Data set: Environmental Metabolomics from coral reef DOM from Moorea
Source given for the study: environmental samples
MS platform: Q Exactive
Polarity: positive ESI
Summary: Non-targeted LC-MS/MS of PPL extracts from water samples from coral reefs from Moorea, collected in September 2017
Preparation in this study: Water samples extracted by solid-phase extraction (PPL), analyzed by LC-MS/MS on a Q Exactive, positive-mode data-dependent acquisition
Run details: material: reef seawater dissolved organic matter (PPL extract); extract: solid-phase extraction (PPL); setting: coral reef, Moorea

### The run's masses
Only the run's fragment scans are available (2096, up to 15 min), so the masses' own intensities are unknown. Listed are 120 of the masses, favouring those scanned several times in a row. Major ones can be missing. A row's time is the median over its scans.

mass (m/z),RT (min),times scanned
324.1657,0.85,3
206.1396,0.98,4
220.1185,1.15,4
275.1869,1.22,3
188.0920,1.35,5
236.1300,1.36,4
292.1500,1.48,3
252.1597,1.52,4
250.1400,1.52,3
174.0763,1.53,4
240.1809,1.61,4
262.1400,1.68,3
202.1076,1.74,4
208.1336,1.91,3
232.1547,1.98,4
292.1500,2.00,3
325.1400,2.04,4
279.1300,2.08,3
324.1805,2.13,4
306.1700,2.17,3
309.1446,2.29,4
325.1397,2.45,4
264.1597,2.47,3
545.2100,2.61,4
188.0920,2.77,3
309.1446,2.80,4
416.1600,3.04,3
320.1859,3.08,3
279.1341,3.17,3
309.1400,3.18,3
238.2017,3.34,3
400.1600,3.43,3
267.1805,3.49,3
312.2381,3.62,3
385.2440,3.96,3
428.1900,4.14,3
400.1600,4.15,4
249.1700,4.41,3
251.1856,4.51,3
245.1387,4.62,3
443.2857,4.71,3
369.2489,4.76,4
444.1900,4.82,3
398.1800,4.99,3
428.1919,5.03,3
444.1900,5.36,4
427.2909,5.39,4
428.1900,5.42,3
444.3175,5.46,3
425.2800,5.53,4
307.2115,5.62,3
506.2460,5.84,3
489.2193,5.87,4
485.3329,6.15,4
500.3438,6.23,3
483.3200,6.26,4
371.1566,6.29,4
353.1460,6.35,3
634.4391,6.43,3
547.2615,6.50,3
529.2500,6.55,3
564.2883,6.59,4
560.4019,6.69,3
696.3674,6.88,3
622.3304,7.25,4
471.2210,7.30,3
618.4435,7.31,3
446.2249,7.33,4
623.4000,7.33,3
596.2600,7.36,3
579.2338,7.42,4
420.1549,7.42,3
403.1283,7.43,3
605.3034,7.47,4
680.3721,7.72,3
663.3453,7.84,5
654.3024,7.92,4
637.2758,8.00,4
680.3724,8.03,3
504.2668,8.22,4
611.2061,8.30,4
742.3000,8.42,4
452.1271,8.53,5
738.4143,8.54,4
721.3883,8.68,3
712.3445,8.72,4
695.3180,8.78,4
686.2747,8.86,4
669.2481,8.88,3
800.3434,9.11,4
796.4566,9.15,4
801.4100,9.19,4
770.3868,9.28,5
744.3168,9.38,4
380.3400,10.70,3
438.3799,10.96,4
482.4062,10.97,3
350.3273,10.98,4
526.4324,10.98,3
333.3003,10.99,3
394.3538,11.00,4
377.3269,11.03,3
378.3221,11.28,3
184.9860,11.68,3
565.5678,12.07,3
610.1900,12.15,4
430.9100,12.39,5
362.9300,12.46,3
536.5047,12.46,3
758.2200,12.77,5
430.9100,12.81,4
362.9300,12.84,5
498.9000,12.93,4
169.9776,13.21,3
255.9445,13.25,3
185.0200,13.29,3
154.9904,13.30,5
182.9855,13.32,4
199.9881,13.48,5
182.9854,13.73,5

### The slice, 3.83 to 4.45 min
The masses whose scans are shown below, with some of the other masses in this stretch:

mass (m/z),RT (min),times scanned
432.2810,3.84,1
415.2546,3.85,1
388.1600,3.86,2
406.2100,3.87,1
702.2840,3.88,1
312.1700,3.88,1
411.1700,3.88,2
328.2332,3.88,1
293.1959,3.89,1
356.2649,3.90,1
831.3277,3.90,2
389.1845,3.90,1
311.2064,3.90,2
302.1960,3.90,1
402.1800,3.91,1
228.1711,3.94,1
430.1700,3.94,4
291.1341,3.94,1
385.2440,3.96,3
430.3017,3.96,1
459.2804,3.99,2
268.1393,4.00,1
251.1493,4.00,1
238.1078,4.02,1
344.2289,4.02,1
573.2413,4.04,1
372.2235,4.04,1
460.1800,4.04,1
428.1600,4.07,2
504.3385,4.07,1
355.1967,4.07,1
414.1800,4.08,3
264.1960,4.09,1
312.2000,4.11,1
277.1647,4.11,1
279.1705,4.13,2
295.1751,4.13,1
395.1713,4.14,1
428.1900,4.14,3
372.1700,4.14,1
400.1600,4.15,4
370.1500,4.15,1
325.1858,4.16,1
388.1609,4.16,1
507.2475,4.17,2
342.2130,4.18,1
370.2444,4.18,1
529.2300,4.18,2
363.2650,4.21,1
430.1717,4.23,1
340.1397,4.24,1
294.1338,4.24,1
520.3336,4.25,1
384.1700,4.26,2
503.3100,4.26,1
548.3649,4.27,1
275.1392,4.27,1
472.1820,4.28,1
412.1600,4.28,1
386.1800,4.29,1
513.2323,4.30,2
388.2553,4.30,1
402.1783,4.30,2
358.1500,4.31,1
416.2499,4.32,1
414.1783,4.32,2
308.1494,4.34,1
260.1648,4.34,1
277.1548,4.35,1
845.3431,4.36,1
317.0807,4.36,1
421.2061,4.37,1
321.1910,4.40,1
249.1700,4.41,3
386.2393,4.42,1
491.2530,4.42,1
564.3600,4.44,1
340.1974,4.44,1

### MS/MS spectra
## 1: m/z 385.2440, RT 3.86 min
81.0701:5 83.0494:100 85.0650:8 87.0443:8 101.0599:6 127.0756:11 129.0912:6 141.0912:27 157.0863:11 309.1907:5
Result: Likely formula C17H36O9 ([M+H]+, ion C17H37O9+). Estimated probability 0.83.
Annotated peaks: 81.0701 = C6H9+; 83.0494 = C5H7O+; 85.0650 = C5H9O+; 87.0443 = C4H7O2+; 101.0599 = C5H9O2+; 127.0756 = C7H11O2+; 129.0912 = C7H13O2+; 141.0912 = C8H13O2+; 157.0863 = C8H13O3+; 309.1907 = C14H29O7+ (loss of C3H8O2)

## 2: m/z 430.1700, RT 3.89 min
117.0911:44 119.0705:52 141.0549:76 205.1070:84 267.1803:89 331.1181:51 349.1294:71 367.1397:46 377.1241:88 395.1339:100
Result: Ion formula probably C19H28NO10+. Estimated probability 0.76.
Annotated peaks: 117.0911 = C6H13O2+; 119.0705 = C5H11O3+; 141.0549 = C7H9O3+; 205.1070 = C9H17O5+; 331.1181 = C18H19O6+; 349.1294 = C18H21O7+; 367.1397 = C18H23O8+ (loss of CH5NO2); 377.1241 = C19H21O8+ (loss of 2 H2O + NH3); 395.1339 = C19H23O9+ (loss of H2O + NH3)

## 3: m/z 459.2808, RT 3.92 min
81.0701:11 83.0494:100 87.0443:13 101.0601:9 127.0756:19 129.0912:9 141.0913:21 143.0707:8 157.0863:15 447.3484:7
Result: Likely formula C20H42O11 ([M+H]+, ion C20H43O11+). Estimated probability 0.81. Likely class: Glycerolipids.
Annotated peaks: 81.0701 = C6H9+; 83.0494 = C5H7O+; 87.0443 = C4H7O2+; 101.0601 = C5H9O2+; 127.0756 = C7H11O2+; 129.0912 = C7H13O2+; 141.0913 = C8H13O2+; 143.0707 = C7H11O3+; 157.0863 = C8H13O3+

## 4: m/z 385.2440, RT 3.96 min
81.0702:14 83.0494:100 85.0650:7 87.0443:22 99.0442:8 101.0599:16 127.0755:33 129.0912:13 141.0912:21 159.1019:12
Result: Likely formula C17H36O9 ([M+H]+, ion C17H37O9+). Estimated probability 0.84.
Annotated peaks: 81.0702 = C6H9+; 83.0494 = C5H7O+; 85.0650 = C5H9O+; 87.0443 = C4H7O2+; 99.0442 = C5H7O2+; 101.0599 = C5H9O2+; 127.0755 = C7H11O2+; 129.0912 = C7H13O2+; 141.0912 = C8H13O2+; 159.1019 = C8H15O3+

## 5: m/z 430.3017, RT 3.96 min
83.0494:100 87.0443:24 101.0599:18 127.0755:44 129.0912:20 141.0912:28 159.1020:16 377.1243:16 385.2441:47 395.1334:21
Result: Ion formula probably C19H44NO9+. Estimated probability 0.65.
Annotated peaks: 83.0494 = C5H7O+; 87.0443 = C4H7O2+; 101.0599 = C5H9O2+; 127.0755 = C7H11O2+; 129.0912 = C7H13O2+; 141.0912 = C8H13O2+; 159.1020 = C8H15O3+; 385.2441 = C17H37O9+ (loss of C2H7N)

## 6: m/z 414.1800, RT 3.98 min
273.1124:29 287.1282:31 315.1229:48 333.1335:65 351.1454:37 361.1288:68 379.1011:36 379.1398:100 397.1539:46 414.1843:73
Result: Likely metal adduct ion. Estimated probability 0.74.

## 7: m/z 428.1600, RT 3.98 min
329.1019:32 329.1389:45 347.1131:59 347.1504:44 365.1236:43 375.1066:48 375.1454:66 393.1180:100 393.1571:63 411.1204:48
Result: Likely metal adduct ion. Estimated probability 0.74.

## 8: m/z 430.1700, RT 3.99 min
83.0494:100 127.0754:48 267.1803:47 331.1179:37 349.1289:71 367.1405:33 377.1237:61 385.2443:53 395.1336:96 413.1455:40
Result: Ion formula probably C19H28NO10+. This scan alone may not settle the call. Estimated probability 0.63.
Annotated peaks: 83.0494 = C5H7O+; 127.0754 = C7H11O2+; 331.1179 = C18H19O6+; 349.1289 = C18H21O7+; 367.1405 = C18H23O8+ (loss of CH5NO2); 377.1237 = C19H21O8+ (loss of 2 H2O + NH3); 395.1336 = C19H23O9+ (loss of H2O + NH3); 413.1455 = C19H25O10+ (loss of NH3)

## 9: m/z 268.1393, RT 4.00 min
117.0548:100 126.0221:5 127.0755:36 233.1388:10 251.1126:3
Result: Likely formula C10H18O7 ([M+NH4]+, ion C10H22NO7+). Estimated probability 0.93. Likely class: Carboxylic acids and derivatives.
Annotated peaks: 117.0548 = C5H9O3+; 127.0755 = C7H11O2+
Chance of each structure for C10H18O7 [M+NH4]+: CC(O)C(=O)OCCOCCOC(=O)C(C)O: 0.14; 3-[2-[2-(2-carboxyethoxy)ethoxy]ethoxy]propanoic acid, O=C(O)CCOCCOCCOCCC(=O)O: 0.04; other: 0.82

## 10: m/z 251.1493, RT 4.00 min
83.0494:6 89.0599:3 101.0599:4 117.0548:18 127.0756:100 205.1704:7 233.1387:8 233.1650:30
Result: Likely formula C11H22O6 ([M+H]+, ion C11H23O6+). Estimated probability 0.97.
Annotated peaks: 83.0494 = C5H7O+; 101.0599 = C5H9O2+; 117.0548 = C5H9O3+; 127.0756 = C7H11O2+; 233.1387 = C11H21O5+ (loss of H2O)
Chance of each structure for C11H22O6 [M+H]+: O=C(CCCCO)OCCOCCOCCO (in silico): 0.11; other: 0.89

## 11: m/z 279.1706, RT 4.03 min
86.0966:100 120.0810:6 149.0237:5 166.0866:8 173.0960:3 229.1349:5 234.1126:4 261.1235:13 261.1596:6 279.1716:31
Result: Tentatively H-Leu-Phe-OH, CC(C)CC(N)C(=O)NC(Cc1ccccc1)C(=O)O or a related isomer (C15H22N2O3, [M+H]+). Estimated probability 0.58. Likely class: Carboxylic acids and derivatives.
Annotated peaks: 86.0966 = C5H12N+; 120.0810 = C8H10N+; 149.0237 = C8H5O3+; 166.0866 = C9H12NO2+; 229.1349 = C14H17N2O+; 234.1126 = C13H16NO3+ (loss of C2H7N); 261.1596 = C15H21N2O2+ (loss of H2O); 279.1716 = precursor
Chance of each structure for C15H22N2O3 [M+H]+: H-Leu-Phe-OH, CC(C)CC(N)C(=O)NC(Cc1ccccc1)C(=O)O: 0.22; H-Ile-Phe, CCC(C)C(N)C(=O)NC(Cc1ccccc1)C(=O)O: 0.07; other: 0.71

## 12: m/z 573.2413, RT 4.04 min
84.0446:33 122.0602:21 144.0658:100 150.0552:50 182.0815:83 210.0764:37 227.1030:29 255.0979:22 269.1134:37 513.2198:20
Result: The ion is C24H37N4O12+. Estimated probability 0.91. Likely class: Carboxylic acids and derivatives.
Annotated peaks: 84.0446 = C4H6NO+; 122.0602 = C7H8NO+; 144.0658 = C6H10NO3+; 150.0552 = C8H8NO2+; 182.0815 = C9H12NO3+; 210.0764 = C10H12NO4+; 227.1030 = C10H15N2O4+; 255.0979 = C11H15N2O5+; 269.1134 = C12H17N2O5+; 513.2198 = C22H33N4O10+ (loss of C2H4O2)

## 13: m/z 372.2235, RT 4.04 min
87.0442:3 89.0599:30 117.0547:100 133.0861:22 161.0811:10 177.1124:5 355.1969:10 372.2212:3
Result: Likely COC(=O)COCCOCCOCCOCCOCCOCCO (C15H30O9, [M+NH4]+). Estimated probability 0.73. Likely class: Carboxylic acids and derivatives.
Annotated peaks: 89.0599 = C4H9O2+; 117.0547 = C5H9O3+; 133.0861 = C6H13O3+; 161.0811 = C7H13O4+; 177.1124 = C8H17O4+; 355.1969 = C15H31O9+ (loss of NH3); 372.2212 = precursor
Chance of each structure for C15H30O9 [M+NH4]+: COC(=O)COCCOCCOCCOCCOCCOCCO: 0.73; O=C(O)CCOCCOCCOCCOCCOCCOCCO: 0.05; other: 0.22

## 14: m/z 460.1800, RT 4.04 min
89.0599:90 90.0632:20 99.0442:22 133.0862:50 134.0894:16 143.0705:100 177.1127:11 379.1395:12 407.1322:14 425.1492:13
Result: Likely formula C20H26O11 ([M+NH4]+, ion C20H30NO11+). Estimated probability 0.90.
Annotated peaks: 89.0599 = C4H9O2+; 99.0442 = C5H7O2+; 133.0862 = C6H13O3+; 143.0705 = C7H11O3+; 177.1127 = C8H17O4+; 379.1395 = C19H23O8+

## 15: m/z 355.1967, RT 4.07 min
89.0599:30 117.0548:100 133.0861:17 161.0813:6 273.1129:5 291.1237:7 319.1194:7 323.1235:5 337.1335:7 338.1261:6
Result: Elutes with scan 13, and the two masses fit one molecule, C15H30O9, as [M+NH4]+ there and [M+H]+ here. Tentatively COC(=O)COCCOCCOCCOCCOCCOCCO or a related isomer (C15H30O9, [M+H]+). Estimated probability 0.51. Likely class: Carboxylic acids and derivatives.
Annotated peaks: 89.0599 = C4H9O2+; 117.0548 = C5H9O3+; 133.0861 = C6H13O3+; 161.0813 = C7H13O4+
Chance of each structure for C15H30O9 [M+H]+: COC(=O)COCCOCCOCCOCCOCCOCCO: 0.27; other: 0.73

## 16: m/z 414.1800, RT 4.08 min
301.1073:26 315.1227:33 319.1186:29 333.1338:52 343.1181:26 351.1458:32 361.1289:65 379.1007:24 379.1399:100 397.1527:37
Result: Likely metal adduct ion. Estimated probability 0.74.

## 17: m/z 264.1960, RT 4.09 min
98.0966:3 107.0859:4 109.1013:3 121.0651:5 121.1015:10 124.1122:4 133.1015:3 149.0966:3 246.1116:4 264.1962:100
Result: The ion is C16H26NO2+. Estimated probability 0.99.
Annotated peaks: 98.0966 = C6H12N+; 107.0859 = C8H11+; 109.1013 = C8H13+; 121.0651 = C8H9O+; 121.1015 = C9H13+; 124.1122 = C8H14N+; 133.1015 = C10H13+; 149.0966 = C10H13O+; 264.1962 = precursor

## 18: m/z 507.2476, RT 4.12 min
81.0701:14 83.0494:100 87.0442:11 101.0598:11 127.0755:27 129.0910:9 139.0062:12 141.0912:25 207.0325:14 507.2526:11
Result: Ion formula probably C20H43O12S+. Another ion of the same compound would help confirm this. Estimated probability 0.59.
Annotated peaks: 81.0701 = C6H9+; 83.0494 = C5H7O+; 87.0442 = C4H7O2+; 101.0598 = C5H9O2+; 127.0755 = C7H11O2+; 129.0910 = C7H13O2+; 139.0062 = C3H7O4S+; 141.0912 = C8H13O2+; 207.0325 = C7H11O5S+; 507.2526 = precursor

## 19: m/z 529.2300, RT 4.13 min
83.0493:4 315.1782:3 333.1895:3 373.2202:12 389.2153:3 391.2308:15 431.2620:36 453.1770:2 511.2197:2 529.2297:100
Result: Ion formula probably C20H42NaO12S+. Another ion of the same compound would help confirm this. Estimated probability 0.80.
Annotated peaks: 83.0493 = C5H7O+; 315.1782 = C14H28NaO6+; 333.1895 = C14H30NaO7+; 373.2202 = C17H34NaO7+; 389.2153 = C17H34NaO8+; 391.2308 = C17H36NaO8+; 431.2620 = C20H40NaO8+ (loss of H2O4S); 453.1770 = C17H34NaO10S+ (loss of C3H8O2); 511.2197 = C20H40NaO11S+ (loss of H2O); 529.2297 = precursor

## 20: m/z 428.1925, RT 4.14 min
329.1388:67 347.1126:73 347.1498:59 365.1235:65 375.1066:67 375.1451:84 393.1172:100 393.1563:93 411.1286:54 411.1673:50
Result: Likely formula C20H26O9 ([M+NH4]+, ion C20H30NO9+). Estimated probability 0.95.
Annotated peaks: 329.1388 = C19H21O5+; 347.1126 = C18H19O7+; 347.1498 = C19H23O6+; 365.1235 = C18H21O8+; 375.1451 = C20H23O7+ (loss of 2 H2O + NH3); 393.1563 = C20H25O8+ (loss of H2O + NH3)

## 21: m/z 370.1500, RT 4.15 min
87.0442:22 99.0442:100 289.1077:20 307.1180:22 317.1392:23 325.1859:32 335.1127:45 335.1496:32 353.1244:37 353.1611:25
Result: The ion is C17H24NO8+. Estimated probability 0.99.
Annotated peaks: 87.0442 = C4H7O2+; 99.0442 = C5H7O2+; 289.1077 = C16H17O5+; 307.1180 = C16H19O6+ (loss of CH5NO2); 335.1127 = C17H19O7+ (loss of H2O + NH3); 353.1244 = C17H21O8+ (loss of NH3)

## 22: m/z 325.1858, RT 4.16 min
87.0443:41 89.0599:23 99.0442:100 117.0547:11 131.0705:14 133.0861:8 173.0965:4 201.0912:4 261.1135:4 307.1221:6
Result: Likely formula C14H28O8 ([M+H]+, ion C14H29O8+). Estimated probability 0.97.
Annotated peaks: 87.0443 = C4H7O2+; 89.0599 = C4H9O2+; 99.0442 = C5H7O2+; 117.0547 = C5H9O3+; 131.0705 = C6H11O3+; 133.0861 = C6H13O3+
Chance of each structure for C14H28O8 [M+H]+: COC(=O)CCOCCOCCOCCOCCOCCO: 0.14; other: 0.86

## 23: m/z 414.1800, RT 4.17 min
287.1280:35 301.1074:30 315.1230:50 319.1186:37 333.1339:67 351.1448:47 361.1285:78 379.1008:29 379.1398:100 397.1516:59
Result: Likely metal adduct ion. This scan alone may not settle the call. Estimated probability 0.69.

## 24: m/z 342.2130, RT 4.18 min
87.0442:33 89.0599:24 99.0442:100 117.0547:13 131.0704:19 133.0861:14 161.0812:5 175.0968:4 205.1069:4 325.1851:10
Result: Comes out with scan 22, and together they fit one molecule, C14H28O8, as [M+H]+ there and [M+NH4]+ here. So this ion is probably C14H32NO8+.
Annotated peaks: 87.0442 = C4H7O2+; 89.0599 = C4H9O2+; 99.0442 = C5H7O2+; 117.0547 = C5H9O3+; 131.0704 = C6H11O3+; 133.0861 = C6H13O3+; 161.0812 = C7H13O4+; 175.0968 = C8H15O4+
Chance of each structure for C14H28O8 [M+NH4]+: COC(=O)CCOCCOCCOCCOCCOCCO: 0.23; other: 0.77

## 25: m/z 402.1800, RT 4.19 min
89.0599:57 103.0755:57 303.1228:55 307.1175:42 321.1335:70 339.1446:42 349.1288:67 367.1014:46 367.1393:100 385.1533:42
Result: Reads as calcium adduct ion (CaC17H32NO7+). Estimated probability 0.85.

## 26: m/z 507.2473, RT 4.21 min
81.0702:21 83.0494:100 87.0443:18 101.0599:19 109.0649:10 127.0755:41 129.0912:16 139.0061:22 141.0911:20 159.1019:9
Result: Small ions: 159.1019 C8H15O3+, 141.0911 C8H13O2+, 129.0912 C7H13O2+, 127.0755 C7H11O2+, 109.0649 C7H9O+, 101.0599 C5H9O2+, 87.0443 C4H7O2+, 83.0494 C5H7O+, 81.0702 C6H9+. No confident formula. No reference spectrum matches.

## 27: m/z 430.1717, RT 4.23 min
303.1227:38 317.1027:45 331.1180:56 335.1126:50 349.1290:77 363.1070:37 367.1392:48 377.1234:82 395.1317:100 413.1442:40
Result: Likely formula C19H24O10 ([M+NH4]+, ion C19H28NO10+). Estimated probability 0.89.
Annotated peaks: 303.1227 = C17H19O5+; 317.1027 = C17H17O6+; 331.1180 = C18H19O6+; 335.1126 = C17H19O7+; 349.1290 = C18H21O7+; 363.1070 = C18H19O8+; 367.1392 = C18H23O8+ (loss of CH5NO2); 377.1234 = C19H21O8+ (loss of 2 H2O + NH3); 413.1442 = C19H25O10+ (loss of NH3)

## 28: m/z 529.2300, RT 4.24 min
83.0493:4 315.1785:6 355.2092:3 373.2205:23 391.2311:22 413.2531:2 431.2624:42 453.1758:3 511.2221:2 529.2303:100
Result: Ion formula probably C20H42NaO12S+. Another ion of the same compound would help confirm this. Estimated probability 0.56.
Annotated peaks: 83.0493 = C5H7O+; 315.1785 = C14H28NaO6+; 373.2205 = C17H34NaO7+; 391.2311 = C17H36NaO8+; 431.2624 = C20H40NaO8+ (loss of H2O4S); 453.1758 = C17H34NaO10S+ (loss of C3H8O2); 529.2303 = precursor

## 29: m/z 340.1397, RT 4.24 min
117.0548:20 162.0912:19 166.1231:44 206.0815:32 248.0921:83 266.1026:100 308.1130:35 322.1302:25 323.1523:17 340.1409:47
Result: Likely formula C16H21NO7 ([M+H]+, ion C16H22NO7+). Estimated probability 0.77.
Annotated peaks: 117.0548 = C5H9O3+; 162.0912 = C10H12NO+; 166.1231 = C10H16NO+; 206.0815 = C11H12NO3+; 248.0921 = C13H14NO4+ (loss of C3H8O3); 266.1026 = C13H16NO5+ (loss of C3H6O2); 308.1130 = C15H18NO6+ (loss of CH4O); 322.1302 = C16H20NO6+ (loss of H2O); 340.1409 = precursor

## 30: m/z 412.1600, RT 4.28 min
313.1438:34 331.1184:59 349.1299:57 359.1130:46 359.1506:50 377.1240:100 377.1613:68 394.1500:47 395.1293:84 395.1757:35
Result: The ion is C19H26NO9+. Estimated probability 0.99.
Annotated peaks: 331.1184 = C18H19O6+; 349.1299 = C18H21O7+ (loss of CH5NO2); 359.1130 = C19H19O7+ (loss of 2 H2O + NH3); 377.1240 = C19H21O8+ (loss of H2O + NH3); 394.1500 = C19H24NO8+ (loss of H2O)

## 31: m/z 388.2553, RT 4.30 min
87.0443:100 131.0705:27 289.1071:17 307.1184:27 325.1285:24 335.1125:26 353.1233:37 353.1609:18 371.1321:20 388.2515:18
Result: Tentatively Octaethylene glycol, OCCOCCOCCOCCOCCOCCOCCOCCO (C16H34O9, [M+NH4]+). Some main peaks are unassigned, so the spectrum may be mixed.

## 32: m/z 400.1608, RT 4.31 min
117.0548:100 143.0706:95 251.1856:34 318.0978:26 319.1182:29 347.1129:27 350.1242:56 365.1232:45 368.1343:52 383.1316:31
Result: Ion formula probably C18H26NO9+. Estimated probability 0.81.
Annotated peaks: 117.0548 = C5H9O3+; 143.0706 = C7H11O3+; 318.0978 = C16H16NO6+; 319.1182 = C17H19O6+; 347.1129 = C18H19O7+ (loss of 2 H2O + NH3); 350.1242 = C17H20NO7+; 365.1232 = C18H21O8+ (loss of H2O + NH3); 368.1343 = C17H22NO8+ (loss of CH4O)

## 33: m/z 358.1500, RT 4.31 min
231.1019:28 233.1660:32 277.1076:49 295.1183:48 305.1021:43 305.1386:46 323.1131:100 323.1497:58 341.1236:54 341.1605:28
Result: Likely formula C16H20O8 ([M+NH4]+, ion C16H24NO8+). Estimated probability 0.98.
Annotated peaks: 231.1019 = C14H15O3+; 277.1076 = C15H17O5+; 295.1183 = C15H19O6+ (loss of CH5NO2); 305.1021 = C16H17O6+ (loss of 2 H2O + NH3); 323.1131 = C16H19O7+ (loss of H2O + NH3); 341.1236 = C16H21O8+ (loss of NH3)

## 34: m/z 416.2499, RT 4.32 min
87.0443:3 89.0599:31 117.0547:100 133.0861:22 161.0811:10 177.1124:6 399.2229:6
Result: Tentatively COC(=O)COCCOCCOCCOCCOCCOCCOCCO or a related isomer (C17H34O10, [M+NH4]+). Estimated probability 0.52. Likely class: Carboxylic acids and derivatives.
Annotated peaks: 89.0599 = C4H9O2+; 117.0547 = C5H9O3+; 133.0861 = C6H13O3+; 161.0811 = C7H13O4+; 177.1124 = C8H17O4+; 399.2229 = C17H35O10+ (loss of NH3)
Chance of each structure for C17H34O10 [M+NH4]+: COC(=O)COCCOCCOCCOCCOCCOCCOCCO: 0.38; other: 0.62

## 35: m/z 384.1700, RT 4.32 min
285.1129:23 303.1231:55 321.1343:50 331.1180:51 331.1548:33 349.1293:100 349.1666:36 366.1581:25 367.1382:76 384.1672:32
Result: Likely metal adduct ion. Estimated probability 0.78.

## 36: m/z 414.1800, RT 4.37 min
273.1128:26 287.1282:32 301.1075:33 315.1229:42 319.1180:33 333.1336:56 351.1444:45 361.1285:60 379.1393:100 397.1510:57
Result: Likely metal adduct ion. Estimated probability 0.74.

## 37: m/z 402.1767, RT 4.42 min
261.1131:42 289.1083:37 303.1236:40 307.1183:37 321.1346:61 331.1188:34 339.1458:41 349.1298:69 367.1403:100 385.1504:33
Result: Likely formula C18H24O9 ([M+NH4]+, ion C18H28NO9+). Estimated probability 1.00.
Annotated peaks: 261.1131 = C15H17O4+; 289.1083 = C16H17O5+; 303.1236 = C17H19O5+; 307.1183 = C16H19O6+; 321.1346 = C17H21O6+; 331.1188 = C18H19O6+; 349.1298 = C18H21O7+ (loss of 2 H2O + NH3); 367.1403 = C18H23O8+ (loss of H2O + NH3); 385.1504 = C18H25O9+ (loss of NH3)

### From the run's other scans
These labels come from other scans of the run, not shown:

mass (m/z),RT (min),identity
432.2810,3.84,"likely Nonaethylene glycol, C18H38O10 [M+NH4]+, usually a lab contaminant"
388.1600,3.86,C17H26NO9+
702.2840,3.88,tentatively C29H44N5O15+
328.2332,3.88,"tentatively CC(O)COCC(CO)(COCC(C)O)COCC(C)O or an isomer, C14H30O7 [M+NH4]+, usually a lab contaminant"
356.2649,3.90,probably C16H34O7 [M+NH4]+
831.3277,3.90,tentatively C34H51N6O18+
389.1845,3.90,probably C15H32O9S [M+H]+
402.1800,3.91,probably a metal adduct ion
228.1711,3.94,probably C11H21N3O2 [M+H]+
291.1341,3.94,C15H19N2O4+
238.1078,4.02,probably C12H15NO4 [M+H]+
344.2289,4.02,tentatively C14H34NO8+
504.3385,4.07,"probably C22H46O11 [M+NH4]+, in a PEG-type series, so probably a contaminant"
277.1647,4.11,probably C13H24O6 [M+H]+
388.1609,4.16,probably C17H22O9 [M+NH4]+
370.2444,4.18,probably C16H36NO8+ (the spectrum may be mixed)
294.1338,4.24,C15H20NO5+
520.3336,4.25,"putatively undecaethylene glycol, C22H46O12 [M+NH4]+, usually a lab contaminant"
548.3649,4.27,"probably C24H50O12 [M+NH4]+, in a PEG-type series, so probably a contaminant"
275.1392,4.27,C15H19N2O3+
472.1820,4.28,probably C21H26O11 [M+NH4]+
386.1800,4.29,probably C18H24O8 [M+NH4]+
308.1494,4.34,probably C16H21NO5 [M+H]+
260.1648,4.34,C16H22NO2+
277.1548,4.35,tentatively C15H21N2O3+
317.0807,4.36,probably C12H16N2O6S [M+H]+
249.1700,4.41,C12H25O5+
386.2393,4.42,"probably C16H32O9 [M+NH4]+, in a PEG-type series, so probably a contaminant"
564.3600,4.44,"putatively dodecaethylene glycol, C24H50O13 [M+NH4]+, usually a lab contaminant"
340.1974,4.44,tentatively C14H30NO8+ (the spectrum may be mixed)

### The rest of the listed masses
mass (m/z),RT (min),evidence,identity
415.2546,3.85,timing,"probably [M+H]+ of the molecule that gives 432.2810 (likely Nonaethylene glycol), usually a lab contaminant"
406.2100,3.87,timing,probably [M+NH4]+ of the molecule that gives 389.1845 (C15H32O9S)
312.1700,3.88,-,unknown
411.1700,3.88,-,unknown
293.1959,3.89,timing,"probably [M+H-H2O]+ of the molecule that gives 328.2332 (tentatively CC(O)COCC(CO)(COCC(C)O)COCC(C)O or an isomer), usually a lab contaminant"
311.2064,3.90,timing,"probably [M+H]+ of the molecule that gives 328.2332 (tentatively CC(O)COCC(CO)(COCC(C)O)COCC(C)O or an isomer), usually a lab contaminant"
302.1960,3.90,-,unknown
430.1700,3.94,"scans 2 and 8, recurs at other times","tentatively C19H28NO10+ (perhaps background, or a peak's tail)"
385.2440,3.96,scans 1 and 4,probably C17H36O9 [M+H]+
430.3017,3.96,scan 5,tentatively C19H44NO9+
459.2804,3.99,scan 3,"probably C20H42O11 [M+H]+, in a PEG-type series, so probably a contaminant"
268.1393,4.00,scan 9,probably C10H18O7 [M+NH4]+
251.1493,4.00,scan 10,probably C11H22O6 [M+H]+
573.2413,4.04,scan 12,C24H37N4O12+
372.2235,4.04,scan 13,"likely COC(=O)COCCOCCOCCOCCOCCOCCO, C15H30O9 [M+NH4]+, usually a lab contaminant"
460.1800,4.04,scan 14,probably C20H26O11 [M+NH4]+
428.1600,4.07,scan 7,probably a metal adduct ion
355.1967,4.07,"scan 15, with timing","probably [M+H]+ of the molecule that gives 372.2235 (likely COC(=O)COCCOCCOCCOCCOCCOCCO), usually a lab contaminant"
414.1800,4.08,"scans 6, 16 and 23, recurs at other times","probably a metal adduct ion (perhaps background, or a peak's tail)"
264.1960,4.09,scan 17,C16H26NO2+
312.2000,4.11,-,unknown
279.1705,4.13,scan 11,"tentatively H-Leu-Phe-OH or an isomer, C15H22N2O3 [M+H]+"
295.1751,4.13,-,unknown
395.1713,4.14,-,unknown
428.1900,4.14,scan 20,probably C20H26O9 [M+NH4]+
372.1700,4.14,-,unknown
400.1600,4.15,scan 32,tentatively C18H26NO9+
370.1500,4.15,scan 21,C17H24NO8+
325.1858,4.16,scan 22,probably C14H28O8 [M+H]+
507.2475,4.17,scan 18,tentatively C20H43O12S+
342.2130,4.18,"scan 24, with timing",probably [M+NH4]+ of the molecule that gives 325.1858 (C14H28O8)
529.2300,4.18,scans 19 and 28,tentatively C20H42NaO12S+
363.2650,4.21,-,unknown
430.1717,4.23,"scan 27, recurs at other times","probably C19H24O10 [M+NH4]+ (perhaps background, or a peak's tail)"
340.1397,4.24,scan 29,probably C16H21NO7 [M+H]+
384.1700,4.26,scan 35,probably a metal adduct ion
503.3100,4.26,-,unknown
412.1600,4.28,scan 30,C19H26NO9+
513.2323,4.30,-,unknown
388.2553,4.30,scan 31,"tentatively Octaethylene glycol, C16H34O9 [M+NH4]+ (the spectrum may be mixed), usually a lab contaminant"
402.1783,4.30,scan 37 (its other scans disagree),probably C18H24O9 [M+NH4]+
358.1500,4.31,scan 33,probably C16H20O8 [M+NH4]+
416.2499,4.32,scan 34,"tentatively COC(=O)COCCOCCOCCOCCOCCOCCOCCO or an isomer, C17H34O10 [M+NH4]+, usually a lab contaminant"
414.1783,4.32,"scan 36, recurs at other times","probably a metal adduct ion (perhaps background, or a peak's tail)"
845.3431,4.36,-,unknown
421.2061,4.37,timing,"probably [M+Na]+ of the molecule that gives 416.2499 (tentatively COC(=O)COCCOCCOCCOCCOCCOCCOCCO or an isomer), usually a lab contaminant"
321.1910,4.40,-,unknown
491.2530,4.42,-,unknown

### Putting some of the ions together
- At 3.84 min, 2 masses probably come from one molecule, likely Nonaethylene glycol (C18H38O10), usually a lab contaminant: 432.2810 [M+NH4]+ and 415.2546 [M+H]+.
- At 3.88 min, 3 masses probably come from one molecule, tentatively CC(O)COCC(CO)(COCC(C)O)COCC(C)O or an isomer (C14H30O7), usually a lab contaminant: 328.2332 [M+NH4]+, 311.2064 [M+H]+ and 293.1959 [M+H-H2O]+.
- At 3.90 min, 2 masses probably come from one molecule, C15H32O9S: 389.1845 [M+H]+ and 406.2100 [M+NH4]+.
- At 4.04 min, 2 masses probably come from one molecule, likely COC(=O)COCCOCCOCCOCCOCCOCCO (C15H30O9), usually a lab contaminant: 372.2235 [M+NH4]+ and 355.1967 [M+H]+.
- At 4.16 min, 2 masses probably come from one molecule, C14H28O8: 325.1858 [M+H]+ and 342.2130 [M+NH4]+.
- At 4.32 min, 2 masses probably come from one molecule, tentatively COC(=O)COCCOCCOCCOCCOCCOCCOCCO or an isomer (C17H34O10), usually a lab contaminant: 416.2499 [M+NH4]+ and 421.2061 [M+Na]+.